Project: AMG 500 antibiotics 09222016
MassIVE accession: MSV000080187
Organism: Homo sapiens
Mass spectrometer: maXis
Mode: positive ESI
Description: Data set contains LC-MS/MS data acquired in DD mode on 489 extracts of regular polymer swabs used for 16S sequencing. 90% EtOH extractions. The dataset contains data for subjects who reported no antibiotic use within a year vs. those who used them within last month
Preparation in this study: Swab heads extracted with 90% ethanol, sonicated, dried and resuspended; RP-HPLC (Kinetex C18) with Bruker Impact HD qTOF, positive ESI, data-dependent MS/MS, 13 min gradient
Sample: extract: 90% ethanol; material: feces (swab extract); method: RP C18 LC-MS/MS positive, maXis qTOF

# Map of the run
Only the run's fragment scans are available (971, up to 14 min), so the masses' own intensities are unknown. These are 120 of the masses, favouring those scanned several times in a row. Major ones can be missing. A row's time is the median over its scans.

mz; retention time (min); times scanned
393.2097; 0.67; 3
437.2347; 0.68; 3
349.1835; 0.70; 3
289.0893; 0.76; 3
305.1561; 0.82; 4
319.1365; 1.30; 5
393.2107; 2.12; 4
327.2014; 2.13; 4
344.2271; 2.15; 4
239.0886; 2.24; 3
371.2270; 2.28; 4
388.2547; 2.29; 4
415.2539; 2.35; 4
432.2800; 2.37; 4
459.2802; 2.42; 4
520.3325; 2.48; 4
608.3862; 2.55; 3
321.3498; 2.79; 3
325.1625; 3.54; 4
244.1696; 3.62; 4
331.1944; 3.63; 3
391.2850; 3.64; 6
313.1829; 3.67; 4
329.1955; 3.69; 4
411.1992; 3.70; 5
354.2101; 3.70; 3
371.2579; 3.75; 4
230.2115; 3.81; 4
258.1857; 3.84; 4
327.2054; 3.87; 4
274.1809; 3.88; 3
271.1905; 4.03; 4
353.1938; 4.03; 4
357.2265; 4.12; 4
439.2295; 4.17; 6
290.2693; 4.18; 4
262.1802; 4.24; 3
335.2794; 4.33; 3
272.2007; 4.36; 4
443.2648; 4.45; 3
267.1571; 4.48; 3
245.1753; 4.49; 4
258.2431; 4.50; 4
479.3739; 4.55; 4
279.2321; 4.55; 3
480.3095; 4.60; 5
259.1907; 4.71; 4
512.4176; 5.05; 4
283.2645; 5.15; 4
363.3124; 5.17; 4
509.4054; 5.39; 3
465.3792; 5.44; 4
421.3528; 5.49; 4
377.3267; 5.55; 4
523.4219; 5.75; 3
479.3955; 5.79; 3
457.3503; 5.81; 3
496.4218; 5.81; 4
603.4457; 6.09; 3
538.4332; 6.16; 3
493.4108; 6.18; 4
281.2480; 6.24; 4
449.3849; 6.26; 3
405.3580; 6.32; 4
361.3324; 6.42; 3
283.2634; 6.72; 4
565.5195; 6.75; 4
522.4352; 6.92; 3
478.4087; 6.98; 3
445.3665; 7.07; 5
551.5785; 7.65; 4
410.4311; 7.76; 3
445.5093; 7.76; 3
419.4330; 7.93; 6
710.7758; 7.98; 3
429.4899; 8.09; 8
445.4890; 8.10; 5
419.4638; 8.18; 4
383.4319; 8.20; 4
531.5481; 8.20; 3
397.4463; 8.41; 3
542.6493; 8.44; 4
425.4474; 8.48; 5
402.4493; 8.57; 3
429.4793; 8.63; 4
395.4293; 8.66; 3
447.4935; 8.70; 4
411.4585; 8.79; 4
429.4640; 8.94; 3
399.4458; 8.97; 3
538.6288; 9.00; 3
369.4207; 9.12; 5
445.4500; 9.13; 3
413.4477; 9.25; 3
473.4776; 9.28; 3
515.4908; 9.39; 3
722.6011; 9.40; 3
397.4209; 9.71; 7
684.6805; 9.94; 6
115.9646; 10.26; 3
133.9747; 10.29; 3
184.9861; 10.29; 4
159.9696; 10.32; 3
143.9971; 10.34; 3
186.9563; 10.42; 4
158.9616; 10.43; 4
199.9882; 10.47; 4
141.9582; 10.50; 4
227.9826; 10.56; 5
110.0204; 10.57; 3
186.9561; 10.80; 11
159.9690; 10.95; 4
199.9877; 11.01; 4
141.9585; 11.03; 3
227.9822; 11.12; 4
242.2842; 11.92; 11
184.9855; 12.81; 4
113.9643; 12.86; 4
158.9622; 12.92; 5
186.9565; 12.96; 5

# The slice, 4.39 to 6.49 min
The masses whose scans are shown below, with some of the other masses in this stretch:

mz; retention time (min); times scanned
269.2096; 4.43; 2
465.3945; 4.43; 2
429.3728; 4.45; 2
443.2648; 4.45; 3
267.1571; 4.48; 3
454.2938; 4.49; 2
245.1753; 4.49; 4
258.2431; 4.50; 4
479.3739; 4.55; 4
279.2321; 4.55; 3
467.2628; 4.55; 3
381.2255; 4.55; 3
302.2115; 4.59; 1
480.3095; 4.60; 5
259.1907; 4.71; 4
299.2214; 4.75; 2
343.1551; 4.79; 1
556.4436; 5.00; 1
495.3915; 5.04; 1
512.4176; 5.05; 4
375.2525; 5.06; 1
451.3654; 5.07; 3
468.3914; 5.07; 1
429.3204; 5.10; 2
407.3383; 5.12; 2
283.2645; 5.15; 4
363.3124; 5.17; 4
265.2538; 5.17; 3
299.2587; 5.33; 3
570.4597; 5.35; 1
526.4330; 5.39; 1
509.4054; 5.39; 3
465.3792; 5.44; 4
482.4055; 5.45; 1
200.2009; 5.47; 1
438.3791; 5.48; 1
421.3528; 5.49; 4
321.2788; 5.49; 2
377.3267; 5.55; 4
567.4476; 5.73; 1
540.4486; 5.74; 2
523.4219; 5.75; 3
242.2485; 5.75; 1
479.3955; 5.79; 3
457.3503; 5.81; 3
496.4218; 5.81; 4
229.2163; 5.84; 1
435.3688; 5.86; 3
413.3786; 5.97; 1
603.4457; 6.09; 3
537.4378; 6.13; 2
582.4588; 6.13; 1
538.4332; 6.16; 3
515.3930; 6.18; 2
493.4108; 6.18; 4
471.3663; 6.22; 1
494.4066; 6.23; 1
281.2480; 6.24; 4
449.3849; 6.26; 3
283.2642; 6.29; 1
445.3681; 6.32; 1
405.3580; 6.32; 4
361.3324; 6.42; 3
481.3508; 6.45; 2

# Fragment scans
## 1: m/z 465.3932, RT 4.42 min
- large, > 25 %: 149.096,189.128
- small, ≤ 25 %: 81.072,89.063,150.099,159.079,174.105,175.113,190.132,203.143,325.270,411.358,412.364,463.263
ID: Ion C29H53O4+, likely [M+H]+ of C29H52O4; structure open.
Annotated peaks: 203.143 C14H19O+; 189.128 C13H17O+; 175.113 C12H15O+; 159.079 C11H11O+; 149.096 C10H13O+

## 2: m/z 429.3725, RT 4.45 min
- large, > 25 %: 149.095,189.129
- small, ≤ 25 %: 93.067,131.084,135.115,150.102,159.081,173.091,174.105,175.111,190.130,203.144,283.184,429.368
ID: Appears at about the same time as scan 1, and together they fit one molecule, C29H52O4, as [M+H]+ there and [M+H-2H2O]+ here. So this ion is probably C29H49O2+.
Annotated peaks: 429.368 C29H49O2+ precursor; 203.144 C14H19O+; 175.111 C12H15O+; 159.081 C11H11O+; 149.095 C10H13O+

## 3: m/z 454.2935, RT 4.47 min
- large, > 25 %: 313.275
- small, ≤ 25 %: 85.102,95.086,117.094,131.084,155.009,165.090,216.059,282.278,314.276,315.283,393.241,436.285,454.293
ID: lysophosphatidylethanolamine; LPE 16:0; C21H44NO7P; [M+H]+. Branching and the place of the chain on the backbone are not determined.
Annotated peaks: 454.293 C21H45NO7P+ precursor; 393.241 C19H38O6P+; 313.275 C19H37O3+; 282.278 C18H36NO+; 155.009 C3H8O5P+

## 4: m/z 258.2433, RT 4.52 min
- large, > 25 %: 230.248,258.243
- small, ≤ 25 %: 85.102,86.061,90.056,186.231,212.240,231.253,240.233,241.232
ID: Ion C15H32NO2+, likely [M+H]+ of C15H31NO2; structure open.
Annotated peaks: 258.243 C15H32NO2+ precursor; 240.233 C15H30NO+; 230.248 C14H32NO+; 90.056 C3H8NO2+

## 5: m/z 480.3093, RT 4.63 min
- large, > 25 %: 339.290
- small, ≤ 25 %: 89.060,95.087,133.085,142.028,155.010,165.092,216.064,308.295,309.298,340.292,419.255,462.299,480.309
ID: Lipid: LPE 18:1 (C23H46NO7P, [M+H]+). Double-bond position and branching are not determined.
Annotated peaks: 480.309 C23H47NO7P+ precursor; 462.299 C23H45NO6P+; 419.255 C21H40O6P+; 339.290 C21H39O3+; 308.295 C20H38NO+; 165.092 C10H13O2+; 155.010 C3H8O5P+

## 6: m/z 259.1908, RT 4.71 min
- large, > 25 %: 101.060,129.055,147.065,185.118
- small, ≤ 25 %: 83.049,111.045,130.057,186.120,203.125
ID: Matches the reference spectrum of dibutyladipate. Formula C14H26O4, ion [M+H]+, structure CCCCOC(=O)CCCCC(=O)OCCCC. No standard was run, so an isomer is possible.
Annotated peaks: 185.118 C10H17O3+ (*C(=O)CCCCC(=O)OCCCC); 147.065 C6H11O4+; 129.055 C6H9O3+; 111.045 C6H7O2+; 101.060 C5H9O2+ (*C(=O)OCCCC); 83.049 C5H7O+

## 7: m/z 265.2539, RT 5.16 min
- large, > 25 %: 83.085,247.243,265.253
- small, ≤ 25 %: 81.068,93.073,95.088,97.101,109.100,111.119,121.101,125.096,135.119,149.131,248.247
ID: Composition C18H33O+; not identified further.

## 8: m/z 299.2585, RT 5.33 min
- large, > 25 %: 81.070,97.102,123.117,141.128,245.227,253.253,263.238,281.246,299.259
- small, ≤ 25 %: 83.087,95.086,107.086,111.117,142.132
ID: Composition C18H35O3+; not identified further. Likely class: Fatty Acyls.
Annotated peaks: 299.259 C18H35O3+ precursor; 281.246 C18H33O2+; 263.238 C18H31O+; 253.253 C17H33O+; 245.227 C18H29+; 141.128 C9H17O+; 123.117 C9H15+; 111.117 C8H15+; 107.086 C8H11+; 97.102 C7H13+; 95.086 C7H11+; 81.070 C6H9+

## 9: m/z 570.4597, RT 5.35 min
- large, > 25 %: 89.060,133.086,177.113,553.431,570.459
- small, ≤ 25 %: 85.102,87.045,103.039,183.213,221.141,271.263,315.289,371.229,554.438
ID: Ion C29H64NO9+, likely [M+NH4]+ of C29H60O9; structure open. Likely class: Organooxygen compounds.
Structure candidates for C29H60O9 [M+NH4]+, most likely first: CCCCCCCCCCCCCOCCOCCOCCOCCOCCOCCOCCOCCO (33%); CC(C)CCCCCCCCCCOCCOCCOCCOCCOCCOCCOCCOCCO (7%); not listed (60%)
Annotated peaks: 570.459 C29H64NO9+ precursor; 553.431 C29H61O9+; 371.229 C16H35O9+; 271.263 C17H35O2+; 221.141 C13H19NO2+•; 133.086 C6H13O3+; 103.039 C4H7O3+; 89.060 C4H9O2+; 87.045 C4H7O2+

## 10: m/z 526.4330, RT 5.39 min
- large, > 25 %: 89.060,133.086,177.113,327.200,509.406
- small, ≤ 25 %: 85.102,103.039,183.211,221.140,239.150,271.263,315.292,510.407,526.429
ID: Ion C27H60NO8+, likely [M+NH4]+ of C27H56O8; structure open.
Structure candidates for C27H56O8 [M+NH4]+, most likely first: CCCCCCCCCCCCCOCCOCCOCCOCCOCCOCCOCCO (23%); CC(C)CCCCCCCCCCOCCOCCOCCOCCOCCOCCOCCO (16%); not listed (61%)
Annotated peaks: 526.429 C27H60NO8+ precursor; 509.406 C27H57O8+; 327.200 C14H31O8+; 271.263 C17H35O2+; 239.150 C10H23O6+; 183.211 C13H27+; 103.039 C4H7O3+; 85.102 C6H13+

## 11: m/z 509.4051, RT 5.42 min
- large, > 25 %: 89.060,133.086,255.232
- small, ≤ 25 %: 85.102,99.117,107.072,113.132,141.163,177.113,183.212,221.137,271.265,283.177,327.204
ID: Elutes with scan 10, and together they fit one molecule, C27H56O8, as [M+NH4]+ there and [M+H]+ here. The ion is then C27H57O8+.
Structure candidates for C27H56O8 [M+H]+, most likely first: CCCCCCCCCCCCCOCCOCCOCCOCCOCCOCCOCCO (13%); CC(C)CCCCCCCCCCOCCOCCOCCOCCOCCOCCOCCO (9%); not listed (78%)
Annotated peaks: 255.232 C16H31O2+; 141.163 C10H21+; 113.132 C8H17+; 99.117 C7H15+

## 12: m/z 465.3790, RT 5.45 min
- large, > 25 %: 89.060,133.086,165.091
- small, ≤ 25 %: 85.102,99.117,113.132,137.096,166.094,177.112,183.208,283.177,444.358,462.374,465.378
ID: Ion C25H53O7+, likely [M+H]+ of C25H52O7; structure open.
Structure candidates for C25H52O7 [M+H]+, most likely first: CCCCCCCCCCCCCOCCOCCOCCOCCOCCOCCO (49%); CC(C)CCCCCCCCCCOCCOCCOCCOCCOCCOCCO (4%); not listed (47%)
Annotated peaks: 283.177 C12H27O7+; 165.091 C10H13O2+; 137.096 C9H13O+

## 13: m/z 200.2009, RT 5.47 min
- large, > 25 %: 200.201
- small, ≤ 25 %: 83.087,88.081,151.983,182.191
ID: Composition C12H26NO+; not identified further. A better scan would help confirm this.

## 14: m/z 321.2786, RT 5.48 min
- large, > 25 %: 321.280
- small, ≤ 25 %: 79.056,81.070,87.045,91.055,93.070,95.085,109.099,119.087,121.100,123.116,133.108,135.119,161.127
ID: Composition C21H37O2+; not identified further.

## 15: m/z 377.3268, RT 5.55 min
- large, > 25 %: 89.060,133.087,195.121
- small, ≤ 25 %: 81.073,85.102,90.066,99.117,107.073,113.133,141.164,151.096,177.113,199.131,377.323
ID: Ion C21H45O5+, likely [M+H]+ of C21H44O5; structure open. Likely class: Organooxygen compounds.
Structure candidates for C21H44O5 [M+H]+, most likely first: 2-[2-[2-(2-tridecoxyethoxy)ethoxy]ethoxy]ethanol, CCCCCCCCCCCCCOCCOCCOCCOCCO (43%); 2-[2-[2-[2-(11-methyldodecoxy)ethoxy]ethoxy]ethoxy]ethanol, CC(C)CCCCCCCCCCOCCOCCOCCOCCO (5%); not listed (52%)
Annotated peaks: 377.323 C21H45O5+ precursor; 151.096 C6H15O4+; 141.164 C10H21+; 113.133 C8H17+; 99.117 C7H15+

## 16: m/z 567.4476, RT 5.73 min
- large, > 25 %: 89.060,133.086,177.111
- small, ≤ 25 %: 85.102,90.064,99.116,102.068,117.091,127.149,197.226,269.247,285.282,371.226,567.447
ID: Ion C30H63O9+, likely [M+H]+ of C30H62O9; structure open. Likely class: Organooxygen compounds.
Structure candidates for C30H62O9 [M+H]+, most likely first: CCCCCCCCCCCCCCOCCOCCOCCOCCOCCOCCOCCOCCO (49%); not listed (51%)
Annotated peaks: 567.447 C30H63O9+ precursor; 371.226 C16H35O9+; 269.247 C17H33O2+; 197.226 C14H29+; 177.111 C8H17O4+; 133.086 C6H13O3+; 117.091 C6H13O2+; 99.116 C7H15+; 89.060 C4H9O2+; 85.102 C6H13+

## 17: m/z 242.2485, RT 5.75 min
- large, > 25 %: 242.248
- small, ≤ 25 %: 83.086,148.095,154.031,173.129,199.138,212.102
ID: Tentative composition C15H32NO+. A better scan would help confirm this.

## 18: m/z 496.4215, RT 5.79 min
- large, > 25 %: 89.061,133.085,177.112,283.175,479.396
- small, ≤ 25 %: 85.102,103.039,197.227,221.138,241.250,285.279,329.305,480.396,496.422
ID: [M+NH4]+ of C26H54O7; a weak lead is 3,6,9,12,15,18-Hexaoxadotriacontan-1-ol, CCCCCCCCCCCCCCOCCOCCOCCOCCOCCOCCO or something close to it. Likely class: Organooxygen compounds.
Annotated peaks: 496.422 C26H58NO7+ precursor; 479.396 C26H55O7+; 283.175 C12H27O7+; 197.227 C14H29+; 103.039 C4H7O3+; 85.102 C6H13+

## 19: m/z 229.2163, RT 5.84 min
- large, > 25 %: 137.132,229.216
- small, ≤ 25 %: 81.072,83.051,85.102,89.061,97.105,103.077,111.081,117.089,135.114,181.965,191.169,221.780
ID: Ion C14H29O2+, likely [M+H]+ of C14H28O2; structure open. Much of the strong signal is not assigned to this ion.

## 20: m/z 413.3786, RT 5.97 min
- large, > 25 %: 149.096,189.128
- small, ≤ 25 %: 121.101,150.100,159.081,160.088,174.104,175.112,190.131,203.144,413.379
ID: [M+H-H2O]+ of C29H50O2; a weak lead is alpha-Tocopherol, Cc1c(C)c2c(c(C)c1O)CCC(C)(CCCC(C)CCCC(C)CCCC(C)C)O2 or something close to it. Likely class: Prenol lipids.
Annotated peaks: 413.379 C29H49O+ precursor; 189.128 C13H17O+; 175.112 C12H15O+; 149.096 C10H13O+

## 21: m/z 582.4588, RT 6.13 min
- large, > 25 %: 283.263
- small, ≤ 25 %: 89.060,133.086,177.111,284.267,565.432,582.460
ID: [M+NH4]+ of C30H60O9; probably CCCCCCCCCCCCCCCC(=O)OCCOCCOCCOCCOCCOCCOCCO or a near isomer. Likely class: Fatty Acyls.
Annotated peaks: 582.460 C30H64NO9+ precursor; 565.432 C30H61O9+; 283.263 C18H35O2+; 133.086 C6H13O3+; 89.060 C4H9O2+

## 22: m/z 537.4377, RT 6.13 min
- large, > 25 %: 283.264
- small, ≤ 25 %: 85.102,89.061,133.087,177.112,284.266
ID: Tentative composition C29H61O8+. A better scan would help confirm this.
Annotated peaks: 283.264 C18H35O2+

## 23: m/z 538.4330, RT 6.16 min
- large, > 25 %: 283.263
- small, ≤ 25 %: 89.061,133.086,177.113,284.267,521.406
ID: [M+NH4]+ of C28H56O8; probably CCCCCCCCCCCCCCCC(=O)OCCOCCOCCOCCOCCOCCO or a near isomer. Likely class: Fatty Acyls.
Annotated peaks: 521.406 C28H57O8+; 283.263 C18H35O2+

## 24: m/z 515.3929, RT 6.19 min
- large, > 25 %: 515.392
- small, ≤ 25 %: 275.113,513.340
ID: Composition C27H56NaO7+; not identified further. This ion alone may not settle the call.

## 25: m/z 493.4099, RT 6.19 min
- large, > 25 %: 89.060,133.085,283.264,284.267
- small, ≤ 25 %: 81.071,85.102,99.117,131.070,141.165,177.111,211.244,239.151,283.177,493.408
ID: By mass alone: 89.060 C4H9O2+, 85.102 C6H13+.

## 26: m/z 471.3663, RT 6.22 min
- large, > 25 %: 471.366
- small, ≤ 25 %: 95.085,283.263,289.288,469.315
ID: Composition C25H52NaO6+; not identified further. This ion alone may not settle the call.

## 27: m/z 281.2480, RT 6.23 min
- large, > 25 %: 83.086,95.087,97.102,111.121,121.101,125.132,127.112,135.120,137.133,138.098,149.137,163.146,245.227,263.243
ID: Composition C18H33O2+; not identified further. Much of the strong signal is not assigned to this ion.

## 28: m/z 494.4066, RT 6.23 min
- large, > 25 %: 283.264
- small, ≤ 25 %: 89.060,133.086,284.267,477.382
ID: Composition C26H56NO7+; not identified further. Much of the strong signal is not assigned to this ion.

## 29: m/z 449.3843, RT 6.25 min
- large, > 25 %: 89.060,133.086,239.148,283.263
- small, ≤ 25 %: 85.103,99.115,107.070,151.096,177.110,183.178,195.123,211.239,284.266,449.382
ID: Ion C25H53O6+, likely [M+H]+ of C25H52O6; structure open. Likely class: Organooxygen compounds. A better scan would help confirm this.
Structure candidates for C25H52O6 [M+H]+, most likely first: CCCCCCCCCCCCCCCOCCOCCOCCOCCOCCO (43%); not listed (57%)
Annotated peaks: 449.382 C25H53O6+ precursor; 239.148 C10H23O6+; 195.123 C8H19O5+; 151.096 C6H15O4+; 107.070 C4H11O3+

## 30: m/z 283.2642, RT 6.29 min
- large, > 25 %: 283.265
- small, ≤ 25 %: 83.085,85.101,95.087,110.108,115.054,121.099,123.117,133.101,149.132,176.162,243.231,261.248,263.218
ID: Tentative composition C18H35O2+. May be an in-source fragment.

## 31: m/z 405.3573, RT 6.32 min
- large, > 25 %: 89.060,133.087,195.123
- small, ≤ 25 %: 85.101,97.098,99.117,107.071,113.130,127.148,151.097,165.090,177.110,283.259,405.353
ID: [M+H]+ of C23H48O5; a weak lead is 2-[2-[2-(2-pentadecoxyethoxy)ethoxy]ethoxy]ethanol, CCCCCCCCCCCCCCCOCCOCCOCCOCCO or something close to it. Likely class: Organooxygen compounds.
Annotated peaks: 405.353 C23H49O5+ precursor; 195.123 C8H19O5+; 151.097 C6H15O4+; 127.148 C9H19+; 107.071 C4H11O3+; 99.117 C7H15+; 85.101 C6H13+

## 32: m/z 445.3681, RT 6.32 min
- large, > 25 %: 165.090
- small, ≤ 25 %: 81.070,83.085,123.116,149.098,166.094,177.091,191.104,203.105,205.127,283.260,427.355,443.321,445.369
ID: Ion C29H49O3+, likely [M+H]+ of C29H48O3; structure open. Likely class: Prenol lipids.
Annotated peaks: 445.369 C29H49O3+ precursor; 427.355 C29H47O2+; 177.091 C11H13O2+; 165.090 C10H13O2+; 123.116 C9H15+; 83.085 C6H11+; 81.070 C6H9+

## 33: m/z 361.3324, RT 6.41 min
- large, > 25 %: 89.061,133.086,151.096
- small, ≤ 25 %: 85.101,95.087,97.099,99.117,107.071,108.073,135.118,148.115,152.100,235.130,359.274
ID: [M+H]+ of C21H44O4; probably 2-[2-(2-pentadecoxyethoxy)ethoxy]ethanol, CCCCCCCCCCCCCCCOCCOCCOCCO or a near isomer. Likely class: Organooxygen compounds.
Annotated peaks: 151.096 C6H15O4+; 135.118 C10H15+; 107.071 C4H11O3+; 99.117 C7H15+; 85.101 C6H13+

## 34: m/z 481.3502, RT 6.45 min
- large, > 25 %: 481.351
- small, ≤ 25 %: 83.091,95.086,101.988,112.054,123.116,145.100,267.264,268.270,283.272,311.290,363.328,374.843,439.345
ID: By mass alone: 95.086 C7H11+.

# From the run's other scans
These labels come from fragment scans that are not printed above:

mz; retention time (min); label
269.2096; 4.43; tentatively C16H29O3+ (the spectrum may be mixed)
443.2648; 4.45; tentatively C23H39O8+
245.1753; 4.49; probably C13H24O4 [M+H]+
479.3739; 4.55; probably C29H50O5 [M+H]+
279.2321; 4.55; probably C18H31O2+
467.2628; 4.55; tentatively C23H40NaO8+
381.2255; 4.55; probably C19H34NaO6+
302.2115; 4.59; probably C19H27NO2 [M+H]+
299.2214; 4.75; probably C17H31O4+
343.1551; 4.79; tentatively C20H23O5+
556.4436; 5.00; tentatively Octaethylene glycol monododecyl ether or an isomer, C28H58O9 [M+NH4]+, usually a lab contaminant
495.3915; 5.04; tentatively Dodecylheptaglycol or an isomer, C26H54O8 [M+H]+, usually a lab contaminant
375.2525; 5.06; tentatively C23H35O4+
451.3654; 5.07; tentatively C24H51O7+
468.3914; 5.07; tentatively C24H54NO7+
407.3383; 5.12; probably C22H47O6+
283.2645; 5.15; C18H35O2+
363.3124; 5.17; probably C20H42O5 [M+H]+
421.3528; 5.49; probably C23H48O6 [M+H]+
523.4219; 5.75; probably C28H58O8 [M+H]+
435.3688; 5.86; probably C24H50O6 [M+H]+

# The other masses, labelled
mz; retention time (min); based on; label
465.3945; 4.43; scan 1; probably C29H52O4 [M+H]+
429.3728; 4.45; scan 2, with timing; probably [M+H-2H2O]+ of the molecule that gives 465.3945 (C29H52O4)
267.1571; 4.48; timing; probably [M+Na]+ of the molecule that gives 245.1753 (C13H24O4)
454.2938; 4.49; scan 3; LPE 16:0, C21H44NO7P [M+H]+
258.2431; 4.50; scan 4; probably C15H31NO2 [M+H]+
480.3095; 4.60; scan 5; LPE 18:1, C23H46NO7P [M+H]+
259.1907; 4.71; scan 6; putatively dibutyladipate, C14H26O4 [M+H]+, usually a lab contaminant
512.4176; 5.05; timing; probably [M+NH4]+ of the molecule that gives 495.3915 (tentatively Dodecylheptaglycol or an isomer), usually a lab contaminant
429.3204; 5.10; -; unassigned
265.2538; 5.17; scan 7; probably C18H33O+
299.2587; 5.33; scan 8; C18H35O3+
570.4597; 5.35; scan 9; probably C29H60O9 [M+NH4]+
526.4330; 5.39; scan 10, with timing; probably [M+NH4]+ of the molecule that gives 509.4054 (C27H56O8)
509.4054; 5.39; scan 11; probably C27H56O8 [M+H]+
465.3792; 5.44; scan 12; probably C25H52O7 [M+H]+
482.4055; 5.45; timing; probably [M+NH4]+ of the molecule that gives 465.3792 (C25H52O7)
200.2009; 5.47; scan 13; probably C12H26NO+
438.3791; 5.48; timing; probably [M+NH4]+ of the molecule that gives 421.3528 (C23H48O6)
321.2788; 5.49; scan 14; probably C21H37O2+
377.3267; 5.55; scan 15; probably C21H44O5 [M+H]+
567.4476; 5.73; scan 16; probably C30H62O9 [M+H]+
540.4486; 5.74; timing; probably [M+NH4]+ of the molecule that gives 523.4219 (C28H58O8)
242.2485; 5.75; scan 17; tentatively C15H32NO+
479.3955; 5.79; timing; probably [M+H]+ of the molecule that gives 496.4218 (tentatively 3,6,9,12,15,18-Hexaoxadotriacontan-1-ol or an isomer), usually a lab contaminant
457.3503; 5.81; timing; probably [M+Na]+ of the molecule that gives 435.3688 (C24H50O6)
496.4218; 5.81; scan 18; tentatively 3,6,9,12,15,18-Hexaoxadotriacontan-1-ol or an isomer, C26H54O7 [M+NH4]+, usually a lab contaminant
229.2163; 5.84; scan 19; probably C14H28O2 [M+H]+ (the spectrum may be mixed)
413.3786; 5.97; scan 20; tentatively alpha-Tocopherol or an isomer, C29H50O2 [M+H-H2O]+
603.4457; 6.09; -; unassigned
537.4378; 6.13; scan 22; tentatively C29H61O8+, in a PEG-type series, so probably a contaminant
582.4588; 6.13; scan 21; likely CCCCCCCCCCCCCCCC(=O)OCCOCCOCCOCCOCCOCCOCCO or an isomer, C30H60O9 [M+NH4]+, usually a lab contaminant
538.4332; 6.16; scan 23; likely CCCCCCCCCCCCCCCC(=O)OCCOCCOCCOCCOCCOCCO or an isomer, C28H56O8 [M+NH4]+, usually a lab contaminant
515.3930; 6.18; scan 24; probably C27H56NaO7+
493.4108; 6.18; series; likely a PEG-type polymer or detergent, one of a series 44.026 Da apart in neutral mass
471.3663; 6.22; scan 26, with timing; probably [M+Na]+ of the molecule that gives 449.3849 (C25H52O6), in a PEG-type series, so probably a contaminant
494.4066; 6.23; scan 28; probably C26H56NO7+ (the spectrum may be mixed)
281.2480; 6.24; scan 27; probably C18H33O2+ (the spectrum may be mixed)
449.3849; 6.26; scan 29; probably C25H52O6 [M+H]+, in a PEG-type series, so probably a contaminant
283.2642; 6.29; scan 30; tentatively C18H35O2+
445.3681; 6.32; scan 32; probably C29H48O3 [M+H]+
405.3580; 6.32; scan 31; tentatively 2-[2-[2-(2-pentadecoxyethoxy)ethoxy]ethoxy]ethanol or an isomer, C23H48O5 [M+H]+, usually a lab contaminant
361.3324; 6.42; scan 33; likely 2-[2-(2-pentadecoxyethoxy)ethoxy]ethanol or an isomer, C21H44O4 [M+H]+, usually a lab contaminant
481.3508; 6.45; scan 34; unassigned

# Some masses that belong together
- At 4.43 min, 2 masses probably come from one molecule, C29H52O4: 465.3945 [M+H]+ and 429.3728 [M+H-2H2O]+.
- At 4.49 min, 2 masses probably come from one molecule, C13H24O4: 245.1753 [M+H]+ and 267.1571 [M+Na]+.
- At 5.04 min, 2 masses probably come from one molecule, tentatively Dodecylheptaglycol or an isomer (C26H54O8), usually a lab contaminant: 495.3915 [M+H]+ and 512.4176 [M+NH4]+.
- At 5.39 min, 2 masses probably come from one molecule, C27H56O8: 509.4054 [M+H]+ and 526.4330 [M+NH4]+.
- At 5.44 min, 2 masses probably come from one molecule, C25H52O7: 465.3792 [M+H]+ and 482.4055 [M+NH4]+.
- At 5.49 min, 2 masses probably come from one molecule, C23H48O6: 421.3528 [M+H]+ and 438.3791 [M+NH4]+.
- At 5.75 min, 2 masses probably come from one molecule, C28H58O8: 523.4219 [M+H]+ and 540.4486 [M+NH4]+.
- At 5.81 min, 2 masses probably come from one molecule, tentatively 3,6,9,12,15,18-Hexaoxadotriacontan-1-ol or an isomer (C26H54O7), usually a lab contaminant: 496.4218 [M+NH4]+ and 479.3955 [M+H]+.
- At 5.86 min, 2 masses probably come from one molecule, C24H50O6: 435.3688 [M+H]+ and 457.3503 [M+Na]+.
- At 6.26 min, 2 masses probably come from one molecule, C25H52O6, in a PEG-type series, so probably a contaminant: 449.3849 [M+H]+ and 471.3663 [M+Na]+.